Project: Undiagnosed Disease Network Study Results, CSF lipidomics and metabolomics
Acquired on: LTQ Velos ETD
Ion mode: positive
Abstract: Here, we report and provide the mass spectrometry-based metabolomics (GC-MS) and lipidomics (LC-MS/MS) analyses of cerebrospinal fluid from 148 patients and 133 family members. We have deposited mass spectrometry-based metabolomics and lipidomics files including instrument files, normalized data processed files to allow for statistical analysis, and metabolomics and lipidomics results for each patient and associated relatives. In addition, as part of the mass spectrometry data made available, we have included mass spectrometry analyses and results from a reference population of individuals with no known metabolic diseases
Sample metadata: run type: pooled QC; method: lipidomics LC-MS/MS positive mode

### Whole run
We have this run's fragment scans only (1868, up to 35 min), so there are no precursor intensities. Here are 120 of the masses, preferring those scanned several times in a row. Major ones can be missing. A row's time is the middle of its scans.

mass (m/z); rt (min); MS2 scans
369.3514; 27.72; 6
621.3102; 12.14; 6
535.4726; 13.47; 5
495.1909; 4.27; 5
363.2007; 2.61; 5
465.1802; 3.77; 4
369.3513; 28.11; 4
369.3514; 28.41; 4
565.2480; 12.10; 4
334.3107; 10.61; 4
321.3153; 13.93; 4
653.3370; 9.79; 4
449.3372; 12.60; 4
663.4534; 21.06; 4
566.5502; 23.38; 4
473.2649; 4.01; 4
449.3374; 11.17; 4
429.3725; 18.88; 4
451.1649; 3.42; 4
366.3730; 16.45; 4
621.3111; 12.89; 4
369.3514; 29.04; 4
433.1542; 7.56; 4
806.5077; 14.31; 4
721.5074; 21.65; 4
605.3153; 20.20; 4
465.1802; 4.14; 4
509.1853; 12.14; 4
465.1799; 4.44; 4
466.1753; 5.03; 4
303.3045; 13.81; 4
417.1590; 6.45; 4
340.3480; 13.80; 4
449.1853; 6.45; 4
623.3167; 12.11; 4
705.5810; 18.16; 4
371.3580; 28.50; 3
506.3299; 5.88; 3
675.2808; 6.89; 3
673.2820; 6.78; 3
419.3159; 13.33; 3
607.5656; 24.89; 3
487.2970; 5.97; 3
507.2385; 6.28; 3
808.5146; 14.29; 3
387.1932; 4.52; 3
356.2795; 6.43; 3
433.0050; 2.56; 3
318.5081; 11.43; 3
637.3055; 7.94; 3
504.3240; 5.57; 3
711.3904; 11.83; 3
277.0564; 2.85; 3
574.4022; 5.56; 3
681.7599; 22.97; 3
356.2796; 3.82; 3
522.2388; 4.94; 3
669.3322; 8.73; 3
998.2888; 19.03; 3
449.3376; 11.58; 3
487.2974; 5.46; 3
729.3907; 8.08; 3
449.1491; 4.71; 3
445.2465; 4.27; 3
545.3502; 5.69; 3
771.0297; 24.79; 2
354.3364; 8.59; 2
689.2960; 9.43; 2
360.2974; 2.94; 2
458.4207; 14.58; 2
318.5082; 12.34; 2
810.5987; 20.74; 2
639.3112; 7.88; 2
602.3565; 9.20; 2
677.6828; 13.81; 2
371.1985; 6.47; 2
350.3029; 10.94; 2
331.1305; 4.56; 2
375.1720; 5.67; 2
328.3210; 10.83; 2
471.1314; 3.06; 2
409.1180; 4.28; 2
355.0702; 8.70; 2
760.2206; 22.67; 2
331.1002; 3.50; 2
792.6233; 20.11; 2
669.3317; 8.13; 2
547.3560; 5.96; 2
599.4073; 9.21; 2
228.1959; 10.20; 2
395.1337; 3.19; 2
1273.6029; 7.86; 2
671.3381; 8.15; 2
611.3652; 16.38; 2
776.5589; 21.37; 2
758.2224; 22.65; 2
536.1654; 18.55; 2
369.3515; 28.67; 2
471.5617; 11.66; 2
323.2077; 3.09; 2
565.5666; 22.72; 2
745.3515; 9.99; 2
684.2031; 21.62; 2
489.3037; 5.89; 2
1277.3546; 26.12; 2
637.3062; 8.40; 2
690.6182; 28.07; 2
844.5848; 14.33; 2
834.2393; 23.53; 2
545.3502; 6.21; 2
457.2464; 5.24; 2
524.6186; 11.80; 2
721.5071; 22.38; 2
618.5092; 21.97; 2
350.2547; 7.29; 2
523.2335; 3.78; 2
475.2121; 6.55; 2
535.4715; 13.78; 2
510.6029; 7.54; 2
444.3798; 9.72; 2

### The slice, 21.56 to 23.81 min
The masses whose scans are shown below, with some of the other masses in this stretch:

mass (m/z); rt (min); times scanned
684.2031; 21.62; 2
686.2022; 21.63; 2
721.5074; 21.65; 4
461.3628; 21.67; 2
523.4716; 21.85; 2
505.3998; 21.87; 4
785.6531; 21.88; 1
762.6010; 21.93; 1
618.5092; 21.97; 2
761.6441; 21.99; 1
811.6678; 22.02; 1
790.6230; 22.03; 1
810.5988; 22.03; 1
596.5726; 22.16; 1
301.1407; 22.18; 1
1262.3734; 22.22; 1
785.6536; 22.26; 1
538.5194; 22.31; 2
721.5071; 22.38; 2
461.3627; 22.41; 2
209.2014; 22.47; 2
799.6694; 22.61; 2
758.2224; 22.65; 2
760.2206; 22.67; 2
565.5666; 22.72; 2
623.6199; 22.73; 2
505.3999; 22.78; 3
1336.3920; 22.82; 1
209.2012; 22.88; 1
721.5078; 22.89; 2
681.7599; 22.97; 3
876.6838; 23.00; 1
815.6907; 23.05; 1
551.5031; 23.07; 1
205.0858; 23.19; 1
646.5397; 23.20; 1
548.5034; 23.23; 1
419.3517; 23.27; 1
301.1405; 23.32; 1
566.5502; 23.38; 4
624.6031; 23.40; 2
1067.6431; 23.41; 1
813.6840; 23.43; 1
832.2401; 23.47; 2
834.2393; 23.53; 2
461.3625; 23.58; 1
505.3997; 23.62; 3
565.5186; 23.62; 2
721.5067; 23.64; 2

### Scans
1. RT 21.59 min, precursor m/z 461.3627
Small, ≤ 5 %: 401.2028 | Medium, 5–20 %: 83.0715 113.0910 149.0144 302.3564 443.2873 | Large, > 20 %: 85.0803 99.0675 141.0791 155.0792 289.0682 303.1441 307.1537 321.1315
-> Composition C29H49O4+; not identified further. This scan alone may not settle the call. Some main peaks are unassigned, so the spectrum may be mixed.

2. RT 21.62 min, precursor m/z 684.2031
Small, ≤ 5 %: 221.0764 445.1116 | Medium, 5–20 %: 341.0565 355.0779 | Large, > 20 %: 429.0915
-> Reads as siloxane background ion. This scan alone may not settle the call. Estimated probability 0.93.

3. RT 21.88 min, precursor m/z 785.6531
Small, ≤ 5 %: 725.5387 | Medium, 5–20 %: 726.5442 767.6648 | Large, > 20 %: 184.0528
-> Likely the lipid SM 40:2;O2 (C45H89N2O6P, [M+H]+). Estimated probability 0.90.

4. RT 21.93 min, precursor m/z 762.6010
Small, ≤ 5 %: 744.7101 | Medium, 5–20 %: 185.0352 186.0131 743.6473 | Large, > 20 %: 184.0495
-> Composition C42H85NO8P+; not identified further. Estimated probability 0.98. Likely class: Glycerophospholipids.

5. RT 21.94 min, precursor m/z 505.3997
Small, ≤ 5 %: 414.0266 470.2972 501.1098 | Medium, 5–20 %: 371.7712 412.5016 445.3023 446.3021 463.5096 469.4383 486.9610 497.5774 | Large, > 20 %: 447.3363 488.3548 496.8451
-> Best ion formula, uncertain: C30H53N2O4+. This scan alone may not settle the call.

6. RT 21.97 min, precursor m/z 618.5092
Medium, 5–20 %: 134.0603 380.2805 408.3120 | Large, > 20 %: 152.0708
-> Fragments: 380.2805 C22H38NO4+, 152.0708 C8H10NO2+. Best ion formula, uncertain: C38H68NO5+. Estimated probability 0.86.

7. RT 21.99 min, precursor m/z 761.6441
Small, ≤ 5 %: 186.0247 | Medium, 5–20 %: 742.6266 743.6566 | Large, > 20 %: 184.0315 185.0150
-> Best ion formula, uncertain: C43H88N2O6P+. The selected precursor is its M+2 isotope peak. Estimated probability 0.60.

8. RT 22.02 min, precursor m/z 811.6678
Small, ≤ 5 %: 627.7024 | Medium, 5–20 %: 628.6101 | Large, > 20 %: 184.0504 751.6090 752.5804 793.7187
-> Likely the lipid SM 42:3;O2 (C47H91N2O6P, [M+H]+). This scan alone may not settle the call. Estimated probability 0.74.

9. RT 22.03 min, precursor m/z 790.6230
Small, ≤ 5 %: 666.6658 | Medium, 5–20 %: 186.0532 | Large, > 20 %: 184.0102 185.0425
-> Best ion formula, uncertain: C44H87NO8P+. The selected precursor is its M+2 isotope peak.

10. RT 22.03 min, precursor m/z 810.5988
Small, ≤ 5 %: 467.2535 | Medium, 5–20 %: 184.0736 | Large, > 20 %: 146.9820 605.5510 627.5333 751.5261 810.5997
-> Precursor loses C3H9N to 751.5261. Best ion formula, uncertain: C44H86NNaO8P+. This scan alone may not settle the call. Estimated probability 0.82.

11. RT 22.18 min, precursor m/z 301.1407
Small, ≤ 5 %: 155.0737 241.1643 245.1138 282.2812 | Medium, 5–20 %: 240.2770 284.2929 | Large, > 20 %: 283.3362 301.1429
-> Composition C16H22NaO4+; not identified further. Another ion of the same compound would help confirm this.

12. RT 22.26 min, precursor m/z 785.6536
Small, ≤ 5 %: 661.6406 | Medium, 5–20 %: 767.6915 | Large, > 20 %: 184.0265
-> Best ion formula, uncertain: C45H90N2O6P+.

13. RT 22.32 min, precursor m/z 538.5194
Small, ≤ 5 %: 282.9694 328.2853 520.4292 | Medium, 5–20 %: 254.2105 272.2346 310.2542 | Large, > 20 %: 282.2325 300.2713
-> Best ion formula, uncertain: C34H68NO3+.

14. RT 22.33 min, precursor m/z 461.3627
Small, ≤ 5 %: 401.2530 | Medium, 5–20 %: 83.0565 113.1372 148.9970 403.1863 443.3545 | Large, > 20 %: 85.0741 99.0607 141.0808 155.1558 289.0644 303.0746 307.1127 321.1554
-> Composition C29H49O4+; not identified further. This scan alone may not settle the call. Some main peaks are unassigned, so the spectrum may be mixed.

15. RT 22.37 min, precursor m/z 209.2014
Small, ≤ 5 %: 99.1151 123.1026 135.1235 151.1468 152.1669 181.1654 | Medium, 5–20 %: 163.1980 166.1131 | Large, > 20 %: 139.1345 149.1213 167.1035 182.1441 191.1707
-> Composition C13H25N2+; not identified further. This scan alone may not settle the call. Some main peaks are unassigned, so the spectrum may be mixed.

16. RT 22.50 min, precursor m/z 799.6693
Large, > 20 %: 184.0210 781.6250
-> Best ion formula, uncertain: C46H92N2O6P+. This scan alone may not settle the call. Some main peaks are unassigned, so the spectrum may be mixed.

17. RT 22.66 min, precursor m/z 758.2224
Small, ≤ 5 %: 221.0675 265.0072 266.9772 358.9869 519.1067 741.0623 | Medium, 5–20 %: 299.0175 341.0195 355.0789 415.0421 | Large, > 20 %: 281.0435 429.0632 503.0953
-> Reads as siloxane background ion. This scan alone may not settle the call. Estimated probability 0.93.

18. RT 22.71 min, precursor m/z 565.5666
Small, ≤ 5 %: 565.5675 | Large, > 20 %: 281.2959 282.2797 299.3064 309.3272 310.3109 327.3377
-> Assigned product ions: 327.3377 C20H43N2O+, 310.3109 C20H40NO+, 299.3064 C18H39N2O+, 282.2797 C18H36NO+. [M+H]+ of C36H72N2O2; probably N-[2-(hexadecanoylamino)ethyl]octadecanamide, CCCCCCCCCCCCCCCCCC(=O)NCCNC(=O)CCCCCCCCCCCCCCC or a near isomer. Estimated probability 0.73. Likely class: Fatty Acyls.

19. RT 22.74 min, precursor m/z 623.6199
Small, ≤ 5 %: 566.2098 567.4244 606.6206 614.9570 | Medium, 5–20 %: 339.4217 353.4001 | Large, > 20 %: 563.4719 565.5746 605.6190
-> Reads as inorganic or metal-containing ion. This scan alone may not settle the call. Estimated probability 0.78.

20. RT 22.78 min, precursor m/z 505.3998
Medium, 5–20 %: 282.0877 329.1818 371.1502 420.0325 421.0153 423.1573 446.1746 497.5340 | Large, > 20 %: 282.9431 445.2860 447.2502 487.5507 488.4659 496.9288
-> Best ion formula, uncertain: C30H53N2O4+. This scan alone may not settle the call. Some main peaks are unassigned, so the spectrum may be mixed.

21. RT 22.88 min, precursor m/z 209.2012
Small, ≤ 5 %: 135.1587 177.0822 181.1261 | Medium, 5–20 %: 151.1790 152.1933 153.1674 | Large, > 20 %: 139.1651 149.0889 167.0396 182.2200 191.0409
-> Composition C13H25N2+; not identified further. This scan alone may not settle the call. Some main peaks are unassigned, so the spectrum may be mixed.

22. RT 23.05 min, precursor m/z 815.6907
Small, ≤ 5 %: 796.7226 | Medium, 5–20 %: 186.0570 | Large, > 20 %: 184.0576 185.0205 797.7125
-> Best ion formula, uncertain: C47H94N2O6P+. The selected precursor is its M+2 isotope peak.

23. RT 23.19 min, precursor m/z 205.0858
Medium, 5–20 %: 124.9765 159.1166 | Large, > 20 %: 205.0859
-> Best ion formula, uncertain: C12H13O3+. This scan alone may not settle the call.

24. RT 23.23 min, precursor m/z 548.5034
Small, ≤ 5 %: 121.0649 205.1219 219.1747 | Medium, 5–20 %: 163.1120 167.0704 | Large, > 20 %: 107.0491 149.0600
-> Peaks explained: 163.1120 C11H15O+, 149.0600 C9H9O2+, 107.0491 C7H7O+. [M+NH4]+ of C35H62O3; probably Irganox 1076, CCCCCCCCCCCCCCCCCCOC(=O)CCc1cc(C(C)(C)C)c(O)c(C(C)(C)C)c1 or a near isomer. Estimated probability 0.82. Likely class: Fatty Acyls.

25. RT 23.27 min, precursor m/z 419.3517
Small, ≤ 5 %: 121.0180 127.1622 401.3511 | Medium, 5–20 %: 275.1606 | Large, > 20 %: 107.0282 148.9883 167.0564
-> Reads as siloxane background ion. Estimated probability 0.95.

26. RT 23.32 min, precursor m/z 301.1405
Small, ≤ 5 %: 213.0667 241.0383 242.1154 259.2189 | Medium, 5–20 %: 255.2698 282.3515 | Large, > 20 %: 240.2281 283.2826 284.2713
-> Composition C16H22NaO4+; not identified further. Another ion of the same compound would help confirm this.

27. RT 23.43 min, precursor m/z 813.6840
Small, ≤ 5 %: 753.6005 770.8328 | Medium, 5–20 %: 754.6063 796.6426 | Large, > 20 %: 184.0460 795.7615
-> Best ion formula, uncertain: C47H94N2O6P+. This scan alone may not settle the call. Some main peaks are unassigned, so the spectrum may be mixed.

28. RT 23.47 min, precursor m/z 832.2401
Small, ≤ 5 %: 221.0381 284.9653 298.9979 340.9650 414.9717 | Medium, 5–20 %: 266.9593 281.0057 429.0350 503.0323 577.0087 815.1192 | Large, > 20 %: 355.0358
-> Reads as siloxane background ion. This scan alone may not settle the call. Estimated probability 0.93.

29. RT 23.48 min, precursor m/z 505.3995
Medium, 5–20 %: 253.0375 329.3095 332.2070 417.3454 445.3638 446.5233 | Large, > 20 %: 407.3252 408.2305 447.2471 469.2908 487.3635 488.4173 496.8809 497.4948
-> Best ion formula, uncertain: C30H53N2O4+.

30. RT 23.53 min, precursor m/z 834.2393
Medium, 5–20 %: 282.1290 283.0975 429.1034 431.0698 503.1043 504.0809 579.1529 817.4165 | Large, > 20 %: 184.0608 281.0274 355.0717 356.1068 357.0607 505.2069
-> Reads as siloxane background ion. This scan alone may not settle the call. Estimated probability 0.93.

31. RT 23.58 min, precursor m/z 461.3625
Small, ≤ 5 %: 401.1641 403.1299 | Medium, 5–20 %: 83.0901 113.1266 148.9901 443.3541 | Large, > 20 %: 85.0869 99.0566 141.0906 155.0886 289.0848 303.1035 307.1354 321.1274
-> Composition C29H49O4+; not identified further. This scan alone may not settle the call. Some main peaks are unassigned, so the spectrum may be mixed.

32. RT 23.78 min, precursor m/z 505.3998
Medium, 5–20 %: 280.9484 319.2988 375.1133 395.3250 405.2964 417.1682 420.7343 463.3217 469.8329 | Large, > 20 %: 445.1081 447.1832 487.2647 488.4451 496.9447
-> Best ion formula, uncertain: C30H53N2O4+. This scan alone may not settle the call. Some main peaks are unassigned, so the spectrum may be mixed.

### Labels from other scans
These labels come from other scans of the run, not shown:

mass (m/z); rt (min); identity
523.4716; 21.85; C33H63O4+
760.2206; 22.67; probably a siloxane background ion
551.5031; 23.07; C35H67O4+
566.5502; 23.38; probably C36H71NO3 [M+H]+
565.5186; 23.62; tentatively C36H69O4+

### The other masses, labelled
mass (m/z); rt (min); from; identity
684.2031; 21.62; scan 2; probably a siloxane background ion
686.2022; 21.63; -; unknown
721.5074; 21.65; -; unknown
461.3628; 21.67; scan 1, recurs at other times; probably C29H49O4+ (the spectrum may be mixed) (perhaps background, or a peak's tail)
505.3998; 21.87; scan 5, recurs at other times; tentatively C30H53N2O4+ (perhaps background, or a peak's tail)
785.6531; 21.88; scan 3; likely SM 40:2;O2, C45H89N2O6P [M+H]+
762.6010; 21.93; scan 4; C42H85NO8P+
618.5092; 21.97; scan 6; tentatively C38H68NO5+
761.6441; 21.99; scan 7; perhaps an isotope peak of C43H88N2O6P+
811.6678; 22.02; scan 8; likely SM 42:3;O2, C47H91N2O6P [M+H]+
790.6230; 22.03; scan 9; perhaps an isotope peak of C44H87NO8P+
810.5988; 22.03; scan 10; tentatively C44H86NNaO8P+
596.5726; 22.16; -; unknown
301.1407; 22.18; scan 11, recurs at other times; probably C16H22NaO4+ (perhaps background, or a peak's tail)
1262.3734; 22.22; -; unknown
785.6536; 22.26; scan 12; tentatively C45H90N2O6P+
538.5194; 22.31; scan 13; tentatively C34H68NO3+
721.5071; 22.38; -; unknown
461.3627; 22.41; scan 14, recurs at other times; probably C29H49O4+ (the spectrum may be mixed) (perhaps background, or a peak's tail)
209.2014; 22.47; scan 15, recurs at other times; probably C13H25N2+ (the spectrum may be mixed) (perhaps background, or a peak's tail)
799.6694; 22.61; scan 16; tentatively C46H92N2O6P+ (the spectrum may be mixed)
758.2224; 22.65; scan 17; probably a siloxane background ion
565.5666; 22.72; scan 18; likely N-[2-(hexadecanoylamino)ethyl]octadecanamide or an isomer, C36H72N2O2 [M+H]+, usually a lab contaminant
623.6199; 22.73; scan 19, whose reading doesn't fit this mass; unknown
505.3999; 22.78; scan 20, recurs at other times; tentatively C30H53N2O4+ (the spectrum may be mixed) (perhaps background, or a peak's tail)
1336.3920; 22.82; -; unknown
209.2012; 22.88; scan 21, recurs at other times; probably C13H25N2+ (the spectrum may be mixed) (perhaps background, or a peak's tail)
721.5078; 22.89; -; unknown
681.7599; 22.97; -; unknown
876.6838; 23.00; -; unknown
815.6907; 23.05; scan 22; perhaps an isotope peak of C47H94N2O6P+
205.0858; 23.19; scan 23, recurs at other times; tentatively C12H13O3+ (perhaps background, or a peak's tail)
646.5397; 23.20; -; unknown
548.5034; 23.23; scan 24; likely Irganox 1076 or an isomer, C35H62O3 [M+NH4]+, usually a lab contaminant
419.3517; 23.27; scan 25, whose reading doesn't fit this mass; unknown
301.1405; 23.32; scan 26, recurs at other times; probably C16H22NaO4+ (perhaps background, or a peak's tail)
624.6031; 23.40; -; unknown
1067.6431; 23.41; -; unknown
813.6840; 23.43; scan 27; tentatively C47H94N2O6P+ (the spectrum may be mixed)
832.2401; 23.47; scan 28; probably a siloxane background ion
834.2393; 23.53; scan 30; probably a siloxane background ion
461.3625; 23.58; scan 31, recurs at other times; probably C29H49O4+ (the spectrum may be mixed) (perhaps background, or a peak's tail)
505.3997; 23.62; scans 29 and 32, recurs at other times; tentatively C30H53N2O4+ (perhaps background, or a peak's tail)
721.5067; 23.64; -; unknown